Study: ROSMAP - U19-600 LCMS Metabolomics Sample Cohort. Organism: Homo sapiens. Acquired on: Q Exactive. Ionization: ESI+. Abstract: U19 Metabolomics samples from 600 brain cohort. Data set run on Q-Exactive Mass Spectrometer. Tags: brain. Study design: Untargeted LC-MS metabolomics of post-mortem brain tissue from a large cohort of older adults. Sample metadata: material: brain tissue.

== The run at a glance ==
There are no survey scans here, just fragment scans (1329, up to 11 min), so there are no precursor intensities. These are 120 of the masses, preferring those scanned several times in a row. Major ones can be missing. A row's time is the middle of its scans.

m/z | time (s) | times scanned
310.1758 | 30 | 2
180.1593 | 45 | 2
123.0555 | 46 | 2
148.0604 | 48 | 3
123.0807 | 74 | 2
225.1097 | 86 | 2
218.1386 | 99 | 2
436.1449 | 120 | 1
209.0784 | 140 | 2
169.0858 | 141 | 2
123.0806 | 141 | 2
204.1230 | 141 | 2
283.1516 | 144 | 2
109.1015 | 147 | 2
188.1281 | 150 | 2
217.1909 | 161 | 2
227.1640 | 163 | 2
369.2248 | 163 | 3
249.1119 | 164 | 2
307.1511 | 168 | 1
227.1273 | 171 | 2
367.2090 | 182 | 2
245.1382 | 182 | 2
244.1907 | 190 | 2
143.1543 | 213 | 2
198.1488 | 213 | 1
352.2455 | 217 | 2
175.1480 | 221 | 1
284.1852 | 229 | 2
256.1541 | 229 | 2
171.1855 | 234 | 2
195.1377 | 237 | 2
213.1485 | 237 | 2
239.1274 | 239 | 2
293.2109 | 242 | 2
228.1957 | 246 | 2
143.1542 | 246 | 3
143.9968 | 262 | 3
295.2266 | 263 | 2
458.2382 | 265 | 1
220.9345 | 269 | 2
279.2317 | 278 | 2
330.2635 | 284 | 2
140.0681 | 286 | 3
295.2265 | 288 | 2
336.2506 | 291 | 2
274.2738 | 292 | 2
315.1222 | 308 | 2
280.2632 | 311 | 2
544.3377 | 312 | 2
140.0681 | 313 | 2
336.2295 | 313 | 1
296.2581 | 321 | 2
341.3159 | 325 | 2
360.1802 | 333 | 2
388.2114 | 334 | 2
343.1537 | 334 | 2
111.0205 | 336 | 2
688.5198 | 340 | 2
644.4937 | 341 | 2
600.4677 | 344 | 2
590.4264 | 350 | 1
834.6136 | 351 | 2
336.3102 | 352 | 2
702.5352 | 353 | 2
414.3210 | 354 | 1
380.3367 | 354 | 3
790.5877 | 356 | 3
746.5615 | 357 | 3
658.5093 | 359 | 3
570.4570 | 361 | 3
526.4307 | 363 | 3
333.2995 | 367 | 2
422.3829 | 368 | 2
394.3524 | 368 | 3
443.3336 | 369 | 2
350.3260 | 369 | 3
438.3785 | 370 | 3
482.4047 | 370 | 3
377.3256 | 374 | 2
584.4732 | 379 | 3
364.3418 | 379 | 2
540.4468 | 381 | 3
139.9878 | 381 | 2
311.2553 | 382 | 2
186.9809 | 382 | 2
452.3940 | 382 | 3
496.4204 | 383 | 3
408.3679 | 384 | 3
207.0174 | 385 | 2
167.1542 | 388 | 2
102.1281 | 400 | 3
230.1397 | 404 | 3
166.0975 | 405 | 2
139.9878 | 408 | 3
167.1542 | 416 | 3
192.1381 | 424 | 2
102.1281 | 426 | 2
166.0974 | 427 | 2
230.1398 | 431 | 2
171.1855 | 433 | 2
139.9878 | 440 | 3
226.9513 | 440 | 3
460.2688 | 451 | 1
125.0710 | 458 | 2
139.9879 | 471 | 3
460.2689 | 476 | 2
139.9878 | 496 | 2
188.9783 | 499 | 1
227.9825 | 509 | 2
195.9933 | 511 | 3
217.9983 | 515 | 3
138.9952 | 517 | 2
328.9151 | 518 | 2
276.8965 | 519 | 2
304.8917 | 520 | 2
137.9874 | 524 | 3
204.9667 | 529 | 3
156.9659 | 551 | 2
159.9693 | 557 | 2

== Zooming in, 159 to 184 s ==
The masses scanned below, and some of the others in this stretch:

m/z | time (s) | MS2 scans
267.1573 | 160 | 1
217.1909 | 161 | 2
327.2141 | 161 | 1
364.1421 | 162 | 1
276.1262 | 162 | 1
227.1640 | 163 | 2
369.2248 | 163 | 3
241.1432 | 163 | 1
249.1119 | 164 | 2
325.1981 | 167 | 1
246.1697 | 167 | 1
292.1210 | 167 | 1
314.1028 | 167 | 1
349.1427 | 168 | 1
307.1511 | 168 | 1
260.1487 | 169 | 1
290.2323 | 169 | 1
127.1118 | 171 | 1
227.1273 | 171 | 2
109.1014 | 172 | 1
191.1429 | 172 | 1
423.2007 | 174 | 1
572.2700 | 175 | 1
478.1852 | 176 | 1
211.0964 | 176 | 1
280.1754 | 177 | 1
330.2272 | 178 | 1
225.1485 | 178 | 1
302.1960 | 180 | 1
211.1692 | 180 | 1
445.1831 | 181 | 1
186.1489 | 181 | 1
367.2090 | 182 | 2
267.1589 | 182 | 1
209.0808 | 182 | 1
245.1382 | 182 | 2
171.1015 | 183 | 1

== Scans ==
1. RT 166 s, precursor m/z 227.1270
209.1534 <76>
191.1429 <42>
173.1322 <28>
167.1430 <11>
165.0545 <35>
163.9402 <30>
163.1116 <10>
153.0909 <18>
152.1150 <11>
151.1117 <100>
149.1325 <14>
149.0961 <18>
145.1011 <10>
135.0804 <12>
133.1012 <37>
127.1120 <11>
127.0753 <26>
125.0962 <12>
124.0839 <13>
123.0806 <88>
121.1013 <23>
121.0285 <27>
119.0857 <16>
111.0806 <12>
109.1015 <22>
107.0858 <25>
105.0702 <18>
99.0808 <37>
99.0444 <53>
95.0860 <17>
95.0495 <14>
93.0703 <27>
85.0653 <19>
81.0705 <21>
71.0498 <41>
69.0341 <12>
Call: Ion formula C12H19O4+; adduct and structure open. A better scan would help confirm this.
Assigned peaks:
- 165.0545 = C9H9O3+
- 163.1116 = C11H15O+ loss of CH2O2 + H2O
- 153.0909 = C9H13O2+ loss of C3H6O2
- 151.1117 = C10H15O+ loss of C2H4O3
- 149.1325 = C11H17+ loss of CH2O4
- 149.0961 = C10H13O+ loss of C2H6O3
- 145.1011 = C11H13+
- 135.0804 = C9H11O+ loss of C3H8O3
- 133.1012 = C10H13+ loss of C2H6O4
- 127.1120 = C8H15O+
- 127.0753 = C7H11O2+
- 125.0962 = C8H13O+
- 123.0806 = C8H11O+
- 121.1013 = C9H13+
- 121.0285 = C7H5O2+
- 119.0857 = C9H11+
- 111.0806 = C7H11O+
- 109.1015 = C8H13+
- 107.0858 = C8H11+
- 105.0702 = C8H9+
- 99.0808 = C6H11O+
- 99.0444 = C5H7O2+
- 95.0860 = C7H11+
- 95.0495 = C6H7O+
- 93.0703 = C7H9+
- 85.0653 = C5H9O+
- 81.0705 = C6H9+
- 71.0498 = C4H7O+
- 69.0341 = C4H5O+

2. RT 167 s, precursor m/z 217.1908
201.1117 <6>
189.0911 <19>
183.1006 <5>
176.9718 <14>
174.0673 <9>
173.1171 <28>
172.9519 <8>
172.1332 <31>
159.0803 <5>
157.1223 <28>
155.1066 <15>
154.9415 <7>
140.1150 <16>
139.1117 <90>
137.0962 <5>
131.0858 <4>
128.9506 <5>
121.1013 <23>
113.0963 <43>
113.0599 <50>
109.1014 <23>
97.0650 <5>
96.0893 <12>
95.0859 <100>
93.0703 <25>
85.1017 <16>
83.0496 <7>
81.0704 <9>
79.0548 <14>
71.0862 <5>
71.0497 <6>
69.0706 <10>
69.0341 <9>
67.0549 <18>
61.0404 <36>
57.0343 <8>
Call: Best ion formula, uncertain: C11H25N2O2+. Another ion of the same compound would help confirm this.
Assigned peaks:
- 172.1332 = C9H18NO2+ loss of C2H7N
- 157.1223 = C9H17O2+ loss of C2H8N2
- 139.1117 = C9H15O+
- 121.1013 = C9H13+
- 113.0963 = C7H13O+
- 113.0599 = C6H9O2+
- 109.1014 = C8H13+
- 97.0650 = C6H9O+
- 95.0859 = C7H11+
- 93.0703 = C7H9+
- 85.1017 = C6H13+
- 83.0496 = C5H7O+
- 81.0704 = C6H9+
- 79.0548 = C6H7+
- 71.0862 = C5H11+
- 71.0497 = C4H7O+
- 69.0706 = C5H9+
- 69.0341 = C4H5O+
- 67.0549 = C5H7+
- 57.0343 = C3H5O+

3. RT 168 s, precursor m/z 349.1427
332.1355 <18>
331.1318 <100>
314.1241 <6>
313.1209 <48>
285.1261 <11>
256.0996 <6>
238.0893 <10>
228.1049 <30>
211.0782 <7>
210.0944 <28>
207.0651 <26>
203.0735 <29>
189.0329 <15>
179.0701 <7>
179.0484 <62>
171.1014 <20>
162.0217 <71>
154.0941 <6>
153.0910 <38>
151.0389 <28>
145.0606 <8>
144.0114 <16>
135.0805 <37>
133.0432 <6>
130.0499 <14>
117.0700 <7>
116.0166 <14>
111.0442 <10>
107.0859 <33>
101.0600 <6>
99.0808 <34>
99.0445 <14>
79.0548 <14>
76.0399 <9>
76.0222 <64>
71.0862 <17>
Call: Ion C14H25N2O6S+, likely [M+H]+ of C14H24N2O6S; structure open. Likely class: Carboxylic acids and derivatives.
Ranked candidates for C14H24N2O6S [M+H]+:
- CCCCCC(=O)C(CC(=O)O)SCC(N)C(=O)NCC(=O)O (in silico): 10%
- other: 90%
Assigned peaks:
- 238.0893 = C12H16NO2S+
- 228.1049 = C11H18NO2S+
- 211.0782 = C11H15O2S+
- 210.0944 = C11H16NOS+
- 207.0651 = C11H11O4+
- 203.0735 = C9H15O3S+
- 179.0701 = C10H11O3+
- 179.0484 = C5H11N2O3S+
- 171.1014 = C9H15O3+
- 162.0217 = C5H8NO3S+
- 153.0910 = C9H13O2+
- 151.0389 = C8H7O3+
- 145.0606 = C5H9N2O3+
- 144.0114 = C5H6NO2S+
- 135.0805 = C9H11O+
- 133.0432 = C4H9N2OS+
- 130.0499 = C5H8NO3+
- 117.0700 = C9H9+
- 116.0166 = C4H6NOS+
- 111.0442 = C6H7O2+
- 107.0859 = C8H11+
- 101.0600 = C5H9O2+
- 99.0808 = C6H11O+
- 99.0445 = C5H7O2+
- 79.0548 = C6H7+
- 76.0399 = C2H6NO2+
- 76.0222 = C2H6NS+
- 71.0862 = C5H11+

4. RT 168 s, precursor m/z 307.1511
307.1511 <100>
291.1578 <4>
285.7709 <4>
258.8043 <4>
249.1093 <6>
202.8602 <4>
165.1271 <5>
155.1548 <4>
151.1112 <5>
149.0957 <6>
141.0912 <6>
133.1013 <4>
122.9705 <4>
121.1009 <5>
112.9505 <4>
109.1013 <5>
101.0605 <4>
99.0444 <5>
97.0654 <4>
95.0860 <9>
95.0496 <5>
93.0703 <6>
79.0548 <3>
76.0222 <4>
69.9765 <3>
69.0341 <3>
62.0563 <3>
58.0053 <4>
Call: Best ion formula, uncertain: C15H24NaO5+. A better scan would help confirm this.
Assigned peaks:
- 307.1511 = C15H24NaO5+ precursor
- 249.1093 = C12H18NaO4+ loss of C3H6O
- 165.1271 = C11H17O+
- 151.1112 = C10H15O+
- 149.0957 = C10H13O+
- 141.0912 = C8H13O2+
- 133.1013 = C10H13+
- 121.1009 = C9H13+
- 109.1013 = C8H13+
- 101.0605 = C5H9O2+
- 99.0444 = C5H7O2+
- 97.0654 = C6H9O+
- 95.0860 = C7H11+
- 95.0496 = C6H7O+
- 93.0703 = C7H9+
- 79.0548 = C6H7+
- 69.0341 = C4H5O+

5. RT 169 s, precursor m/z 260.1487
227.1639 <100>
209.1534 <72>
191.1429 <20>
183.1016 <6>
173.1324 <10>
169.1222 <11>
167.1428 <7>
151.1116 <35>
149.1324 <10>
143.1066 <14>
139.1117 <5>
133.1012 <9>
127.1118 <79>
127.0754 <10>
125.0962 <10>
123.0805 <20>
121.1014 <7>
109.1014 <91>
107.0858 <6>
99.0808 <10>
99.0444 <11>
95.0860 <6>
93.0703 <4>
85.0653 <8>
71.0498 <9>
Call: Ion C12H22NO5+, likely [M+NH4]+ of C12H18O5; structure open.
Assigned peaks:
- 183.1016 = C10H15O3+ loss of C2H7NO2
- 169.1222 = C10H17O2+ loss of C2H5NO3
- 167.1428 = C11H19O+ loss of CH3NO4
- 151.1116 = C10H15O+
- 149.1324 = C11H17+
- 143.1066 = C8H15O2+
- 139.1117 = C9H15O+
- 133.1012 = C10H13+
- 127.1118 = C8H15O+
- 127.0754 = C7H11O2+
- 125.0962 = C8H13O+
- 123.0805 = C8H11O+
- 121.1014 = C9H13+
- 109.1014 = C8H13+
- 107.0858 = C8H11+
- 99.0808 = C6H11O+
- 99.0444 = C5H7O2+
- 95.0860 = C7H11+
- 93.0703 = C7H9+
- 85.0653 = C5H9O+
- 71.0498 = C4H7O+

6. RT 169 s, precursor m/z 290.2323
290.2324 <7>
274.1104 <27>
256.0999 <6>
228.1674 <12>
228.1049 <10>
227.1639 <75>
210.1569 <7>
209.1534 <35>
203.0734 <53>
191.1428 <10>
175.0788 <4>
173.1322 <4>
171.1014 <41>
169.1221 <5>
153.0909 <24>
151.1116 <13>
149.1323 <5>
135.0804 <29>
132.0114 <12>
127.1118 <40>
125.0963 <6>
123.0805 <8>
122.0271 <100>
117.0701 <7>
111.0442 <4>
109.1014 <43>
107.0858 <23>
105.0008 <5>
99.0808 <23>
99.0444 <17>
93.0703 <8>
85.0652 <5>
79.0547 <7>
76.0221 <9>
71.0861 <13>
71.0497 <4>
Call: Ion C15H32NO4+, likely [M+NH4]+ of C15H28O4; structure open.
Assigned peaks:
- 290.2324 = C15H32NO4+ precursor
- 227.1639 = C13H23O3+
- 209.1534 = C13H21O2+
- 191.1428 = C13H19O+
- 173.1322 = C13H17+
- 153.0909 = C9H13O2+
- 151.1116 = C10H15O+
- 149.1323 = C11H17+
- 135.0804 = C9H11O+
- 127.1118 = C8H15O+
- 125.0963 = C8H13O+
- 123.0805 = C8H11O+
- 117.0701 = C9H9+
- 111.0442 = C6H7O2+
- 109.1014 = C8H13+
- 107.0858 = C8H11+
- 99.0808 = C6H11O+
- 99.0444 = C5H7O2+
- 93.0703 = C7H9+
- 85.0652 = C5H9O+
- 79.0547 = C6H7+
- 71.0861 = C5H11+
- 71.0497 = C4H7O+

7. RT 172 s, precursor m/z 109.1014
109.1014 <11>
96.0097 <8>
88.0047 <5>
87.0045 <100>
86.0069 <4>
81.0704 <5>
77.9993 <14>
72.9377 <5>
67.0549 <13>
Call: Ion formula C8H13+; adduct and structure open. A better scan would help confirm this. Some main peaks are unassigned, so the spectrum may be mixed.

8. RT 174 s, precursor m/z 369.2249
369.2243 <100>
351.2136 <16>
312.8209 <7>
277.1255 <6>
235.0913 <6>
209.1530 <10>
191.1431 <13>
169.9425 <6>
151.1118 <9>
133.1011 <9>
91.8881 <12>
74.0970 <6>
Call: Best ion formula, uncertain: C18H34NaO6+. A better scan would help confirm this.

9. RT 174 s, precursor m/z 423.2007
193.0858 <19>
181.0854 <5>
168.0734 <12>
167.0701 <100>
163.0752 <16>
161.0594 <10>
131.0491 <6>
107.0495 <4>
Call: [M+H]+ of C22H30O8; best candidate, uncertain: 5,5'-Dimethoxysecoisolariciresinol, COc1cc(CC(CO)C(CO)Cc2cc(OC)c(O)c(OC)c2)cc(OC)c1O.
Ranked candidates for C22H30O8 [M+H]+:
- 5,5'-Dimethoxysecoisolariciresinol, COc1cc(CC(CO)C(CO)Cc2cc(OC)c(O)c(OC)c2)cc(OC)c1O: 55%
- COc1cc(CC(O)C(O)CC(O)CCc2cc(OC)c(O)c(OC)c2)ccc1O: 4%
- other: 41%
Assigned peaks:
- 193.0858 = C11H13O3+
- 181.0854 = C10H13O3+
- 167.0701 = C9H11O3+
- 163.0752 = C10H11O2+
- 161.0594 = C10H9O2+
- 131.0491 = C9H7O+
- 107.0495 = C7H7O+

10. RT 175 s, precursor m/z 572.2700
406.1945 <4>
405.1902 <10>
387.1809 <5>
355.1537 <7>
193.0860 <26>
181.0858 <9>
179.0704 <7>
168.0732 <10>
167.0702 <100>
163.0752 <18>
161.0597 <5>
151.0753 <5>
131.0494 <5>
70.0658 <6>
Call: Tentatively Ssioriside, COc1cc(CC(CO)C(COC2OCC(O)C(O)C2O)Cc2cc(OC)c(O)c(OC)c2)cc(OC)c1O or a related isomer (C27H38O12, [M+NH4]+).
Assigned peaks:
- 193.0860 = C11H13O3+
- 181.0858 = C10H13O3+
- 179.0704 = C10H11O3+
- 167.0702 = C9H11O3+
- 163.0752 = C10H11O2+
- 161.0597 = C10H9O2+
- 151.0753 = C9H11O2+
- 131.0494 = C9H7O+

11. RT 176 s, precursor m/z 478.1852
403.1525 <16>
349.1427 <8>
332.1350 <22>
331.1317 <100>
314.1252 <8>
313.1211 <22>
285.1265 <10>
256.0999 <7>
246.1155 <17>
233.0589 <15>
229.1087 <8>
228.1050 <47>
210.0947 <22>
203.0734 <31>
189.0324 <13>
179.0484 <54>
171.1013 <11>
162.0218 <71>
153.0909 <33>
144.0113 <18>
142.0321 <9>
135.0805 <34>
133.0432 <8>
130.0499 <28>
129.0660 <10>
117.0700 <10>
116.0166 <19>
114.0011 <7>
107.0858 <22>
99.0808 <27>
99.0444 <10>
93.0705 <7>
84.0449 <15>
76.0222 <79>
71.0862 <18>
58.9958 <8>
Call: Ion C19H32N3O9S+, likely [M+H]+ of C19H31N3O9S; structure open.
Ranked candidates for C19H31N3O9S [M+H]+:
- CCCCCC(=O)C(CC(=O)O)SCC(NC(=O)CCC(N)C(=O)O)C(=O)NCC(=O)O (in silico): 5%
- NC(CCC(=O)NC(CSC1CC(=O)OC1CCCCCO)C(=O)NCC(=O)O)C(=O)O (in silico): 4%
- CCCCCC(=O)CC(SCC(NC(=O)CCC(N)C(=O)O)C(=O)NCC(=O)O)C(=O)O (in silico): 3%
- other: 88%
Assigned peaks:
- 349.1427 = C14H25N2O6S+
- 285.1265 = C13H21N2O3S+
- 233.0589 = C8H13N2O4S+
- 228.1050 = C11H18NO2S+
- 210.0947 = C11H16NOS+
- 179.0484 = C5H11N2O3S+
- 171.1013 = C9H15O3+
- 162.0218 = C5H8NO3S+
- 153.0909 = C9H13O2+
- 144.0113 = C5H6NO2S+
- 142.0321 = C6H8NOS+
- 135.0805 = C9H11O+
- 133.0432 = C4H9N2OS+
- 130.0499 = C5H8NO3+
- 129.0660 = C5H9N2O2+
- 117.0700 = C9H9+
- 116.0166 = C4H6NOS+
- 114.0011 = C4H4NOS+
- 107.0858 = C8H11+
- 99.0808 = C6H11O+
- 99.0444 = C5H7O2+
- 93.0705 = C7H9+
- 84.0449 = C4H6NO+
- 76.0222 = C2H6NS+
- 71.0862 = C5H11+
- 58.9958 = C2H3S+

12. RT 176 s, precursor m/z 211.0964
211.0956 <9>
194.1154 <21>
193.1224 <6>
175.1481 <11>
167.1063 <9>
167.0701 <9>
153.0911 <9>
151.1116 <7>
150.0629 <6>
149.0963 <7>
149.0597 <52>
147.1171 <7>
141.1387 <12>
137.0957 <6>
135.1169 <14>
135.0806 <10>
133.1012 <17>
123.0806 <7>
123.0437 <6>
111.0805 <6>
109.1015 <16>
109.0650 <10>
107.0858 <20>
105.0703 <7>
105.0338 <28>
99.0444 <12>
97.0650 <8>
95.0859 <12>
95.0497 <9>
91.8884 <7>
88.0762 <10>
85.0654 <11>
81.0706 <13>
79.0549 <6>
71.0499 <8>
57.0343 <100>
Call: Ion C11H15O4+, likely [M+H]+ of C11H14O4; structure open.
Assigned peaks:
- 211.0956 = C11H15O4+ precursor
- 167.1063 = C10H15O2+ loss of CO2
- 167.0701 = C9H11O3+ loss of C2H4O
- 153.0911 = C9H13O2+ loss of C2H2O2
- 149.0963 = C10H13O+ loss of CH2O3
- 149.0597 = C9H9O2+ loss of C2H6O2
- 137.0957 = C9H13O+ loss of C2H2O3
- 135.0806 = C9H11O+ loss of C2H4O3
- 133.1012 = C10H13+ loss of CH2O4
- 123.0806 = C8H11O+ loss of C3H4O3
- 123.0437 = C7H7O2+ loss of C4H8O2
- 111.0805 = C7H11O+
- 109.1015 = C8H13+
- 109.0650 = C7H9O+
- 107.0858 = C8H11+
- 105.0703 = C8H9+
- 105.0338 = C7H5O+
- 99.0444 = C5H7O2+
- 97.0650 = C6H9O+
- 95.0859 = C7H11+
- 95.0497 = C6H7O+
- 85.0654 = C5H9O+
- 81.0706 = C6H9+
- 79.0549 = C6H7+
- 71.0499 = C4H7O+
- 57.0343 = C3H5O+

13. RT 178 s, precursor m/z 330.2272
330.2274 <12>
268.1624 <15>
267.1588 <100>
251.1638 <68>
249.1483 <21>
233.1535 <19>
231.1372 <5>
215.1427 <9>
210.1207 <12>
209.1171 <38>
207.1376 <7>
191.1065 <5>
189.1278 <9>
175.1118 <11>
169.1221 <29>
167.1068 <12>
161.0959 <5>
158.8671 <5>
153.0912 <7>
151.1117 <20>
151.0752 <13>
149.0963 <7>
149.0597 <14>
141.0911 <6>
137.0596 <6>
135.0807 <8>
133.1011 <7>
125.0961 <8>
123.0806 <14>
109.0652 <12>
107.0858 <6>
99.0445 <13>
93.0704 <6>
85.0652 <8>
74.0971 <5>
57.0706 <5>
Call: Ion C17H32NO5+, likely [M+NH4]+ of C17H28O5; structure open.
Ranked candidates for C17H28O5 [M+NH4]+:
- Arteether, CCOC1OC2OC3(C)CCC4C(C)CCC(C1C)C24OO3: 22%
- other: 78%
Assigned peaks:
- 330.2274 = C17H32NO5+ precursor
- 267.1588 = C15H23O4+
- 251.1638 = C15H23O3+
- 249.1483 = C15H21O3+
- 233.1535 = C15H21O2+
- 215.1427 = C15H19O+
- 175.1118 = C12H15O+
- 169.1221 = C10H17O2+
- 167.1068 = C10H15O2+
- 161.0959 = C11H13O+
- 153.0912 = C9H13O2+
- 151.1117 = C10H15O+
- 151.0752 = C9H11O2+
- 149.0963 = C10H13O+
- 149.0597 = C9H9O2+
- 141.0911 = C8H13O2+
- 137.0596 = C8H9O2+
- 135.0807 = C9H11O+
- 133.1011 = C10H13+
- 125.0961 = C8H13O+
- 123.0806 = C8H11O+
- 109.0652 = C7H9O+
- 107.0858 = C8H11+
- 99.0445 = C5H7O2+
- 93.0704 = C7H9+
- 85.0652 = C5H9O+
- 57.0706 = C4H9+

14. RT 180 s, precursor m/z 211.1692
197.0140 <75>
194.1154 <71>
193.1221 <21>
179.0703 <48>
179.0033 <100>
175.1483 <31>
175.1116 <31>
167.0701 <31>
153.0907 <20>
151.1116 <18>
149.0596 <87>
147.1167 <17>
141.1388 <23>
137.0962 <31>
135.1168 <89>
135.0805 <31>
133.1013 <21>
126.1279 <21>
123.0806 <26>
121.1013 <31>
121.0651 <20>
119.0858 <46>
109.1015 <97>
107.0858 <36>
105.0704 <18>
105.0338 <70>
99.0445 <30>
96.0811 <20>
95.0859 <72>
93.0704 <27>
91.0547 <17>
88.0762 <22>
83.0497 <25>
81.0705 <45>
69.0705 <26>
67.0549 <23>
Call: Losses from the precursor: 2 H2O to 175.1483. Low-mass fragments fit 151.1116 C10H15O+, 141.1388 C8H17N2+, 137.0962 C9H13O+, 135.1168 C10H15+, 123.0806 C8H11O+, 121.1013 C9H13+, 109.1015 C8H13+, 107.0858 C8H11+, 99.0445 C5H7O2+, 95.0859 C7H11+, 93.0704 C7H9+, 83.0497 C5H7O+, 81.0705 C6H9+.

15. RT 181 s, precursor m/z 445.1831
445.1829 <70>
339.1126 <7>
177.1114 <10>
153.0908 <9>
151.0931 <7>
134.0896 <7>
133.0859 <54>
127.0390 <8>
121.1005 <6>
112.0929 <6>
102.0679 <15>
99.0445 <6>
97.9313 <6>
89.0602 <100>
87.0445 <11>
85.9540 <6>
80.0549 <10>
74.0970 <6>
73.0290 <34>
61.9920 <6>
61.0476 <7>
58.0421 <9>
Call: Best ion formula, uncertain: C22H30NaO8+. A better scan would help confirm this.
Assigned peaks:
- 445.1829 = C22H30NaO8+ precursor
- 153.0908 = C9H13O2+
- 133.0859 = C6H13O3+
- 127.0390 = C6H7O3+
- 121.1005 = C9H13+
- 99.0445 = C5H7O2+
- 89.0602 = C4H9O2+
- 87.0445 = C4H7O2+
- 73.0290 = C3H5O2+

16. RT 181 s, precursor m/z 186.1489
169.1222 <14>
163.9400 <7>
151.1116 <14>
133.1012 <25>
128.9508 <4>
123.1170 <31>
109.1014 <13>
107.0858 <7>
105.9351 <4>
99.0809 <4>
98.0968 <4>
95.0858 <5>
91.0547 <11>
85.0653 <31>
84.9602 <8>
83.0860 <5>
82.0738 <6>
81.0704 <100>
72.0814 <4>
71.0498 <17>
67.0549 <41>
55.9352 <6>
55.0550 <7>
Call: Ion C10H20NO2+, likely [M+NH4]+ of C10H16O2; structure open.
Assigned peaks:
- 169.1222 = C10H17O2+ loss of NH3
- 151.1116 = C10H15O+ loss of H2O + NH3
- 133.1012 = C10H13+ loss of 2 H2O + NH3
- 123.1170 = C9H15+ loss of CH5NO2
- 109.1014 = C8H13+ loss of C2H7NO2
- 107.0858 = C8H11+
- 99.0809 = C6H11O+ loss of C4H9NO
- 95.0858 = C7H11+ loss of C3H9NO2
- 91.0547 = C7H7+
- 85.0653 = C5H9O+
- 83.0860 = C6H11+
- 81.0704 = C6H9+
- 71.0498 = C4H7O+
- 67.0549 = C5H7+
- 55.0550 = C4H7+

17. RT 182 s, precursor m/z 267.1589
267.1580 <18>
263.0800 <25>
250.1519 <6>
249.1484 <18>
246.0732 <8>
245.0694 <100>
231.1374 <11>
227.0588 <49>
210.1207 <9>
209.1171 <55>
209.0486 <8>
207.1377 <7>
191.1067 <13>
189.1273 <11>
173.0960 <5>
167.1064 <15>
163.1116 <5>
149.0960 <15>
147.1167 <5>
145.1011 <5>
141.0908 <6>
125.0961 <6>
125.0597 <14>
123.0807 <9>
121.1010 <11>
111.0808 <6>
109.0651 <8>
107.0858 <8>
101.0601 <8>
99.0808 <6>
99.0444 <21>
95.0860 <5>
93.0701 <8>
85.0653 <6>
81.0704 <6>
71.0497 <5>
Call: Ion formula C15H23O4+; adduct and structure open.

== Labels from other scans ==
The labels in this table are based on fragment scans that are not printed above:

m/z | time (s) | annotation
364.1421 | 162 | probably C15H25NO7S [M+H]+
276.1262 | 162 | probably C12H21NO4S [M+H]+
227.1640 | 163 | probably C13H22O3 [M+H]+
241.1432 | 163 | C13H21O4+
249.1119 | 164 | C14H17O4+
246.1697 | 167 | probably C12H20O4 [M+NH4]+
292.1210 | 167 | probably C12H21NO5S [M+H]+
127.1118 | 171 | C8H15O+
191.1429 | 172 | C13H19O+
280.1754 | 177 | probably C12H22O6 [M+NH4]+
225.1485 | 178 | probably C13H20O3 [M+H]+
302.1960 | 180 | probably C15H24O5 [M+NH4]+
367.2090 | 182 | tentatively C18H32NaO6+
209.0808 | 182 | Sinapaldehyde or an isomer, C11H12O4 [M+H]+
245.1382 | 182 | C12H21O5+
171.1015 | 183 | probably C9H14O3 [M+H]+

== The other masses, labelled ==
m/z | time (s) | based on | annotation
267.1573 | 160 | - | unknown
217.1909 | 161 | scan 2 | tentatively C11H25N2O2+
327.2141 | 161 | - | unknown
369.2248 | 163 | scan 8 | tentatively C18H34NaO6+
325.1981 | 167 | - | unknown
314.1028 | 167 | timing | probably [M+Na]+ of the molecule that gives 292.1210 (C12H21NO5S)
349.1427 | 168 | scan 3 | probably C14H24N2O6S [M+H]+
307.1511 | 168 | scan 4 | tentatively C15H24NaO5+
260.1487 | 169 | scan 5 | probably C12H18O5 [M+NH4]+
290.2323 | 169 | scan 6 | probably C15H28O4 [M+NH4]+
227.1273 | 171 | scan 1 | probably C12H19O4+
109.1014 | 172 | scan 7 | probably C8H13+ (the spectrum may be mixed)
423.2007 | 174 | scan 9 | tentatively 5,5'-Dimethoxysecoisolariciresinol, C22H30O8 [M+H]+
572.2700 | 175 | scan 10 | tentatively Ssioriside or an isomer, C27H38O12 [M+NH4]+
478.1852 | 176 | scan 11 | probably C19H31N3O9S [M+H]+
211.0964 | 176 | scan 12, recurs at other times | probably C11H14O4 [M+H]+ (perhaps background, or a peak's tail)
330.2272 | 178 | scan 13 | probably C17H28O5 [M+NH4]+
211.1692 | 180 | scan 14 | unknown
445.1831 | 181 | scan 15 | tentatively C22H30NaO8+
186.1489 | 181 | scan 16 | probably C10H16O2 [M+NH4]+
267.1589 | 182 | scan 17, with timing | probably [M+H-H2O]+ of the molecule that gives 302.1960 (C15H24O5)

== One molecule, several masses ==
- At 167 s, 2 masses probably come from one molecule, C12H21NO5S: 292.1210 [M+H]+ and 314.1028 [M+Na]+.
- At 180 s, 2 masses probably come from one molecule, C15H24O5: 302.1960 [M+NH4]+ and 267.1589 [M+H-H2O]+.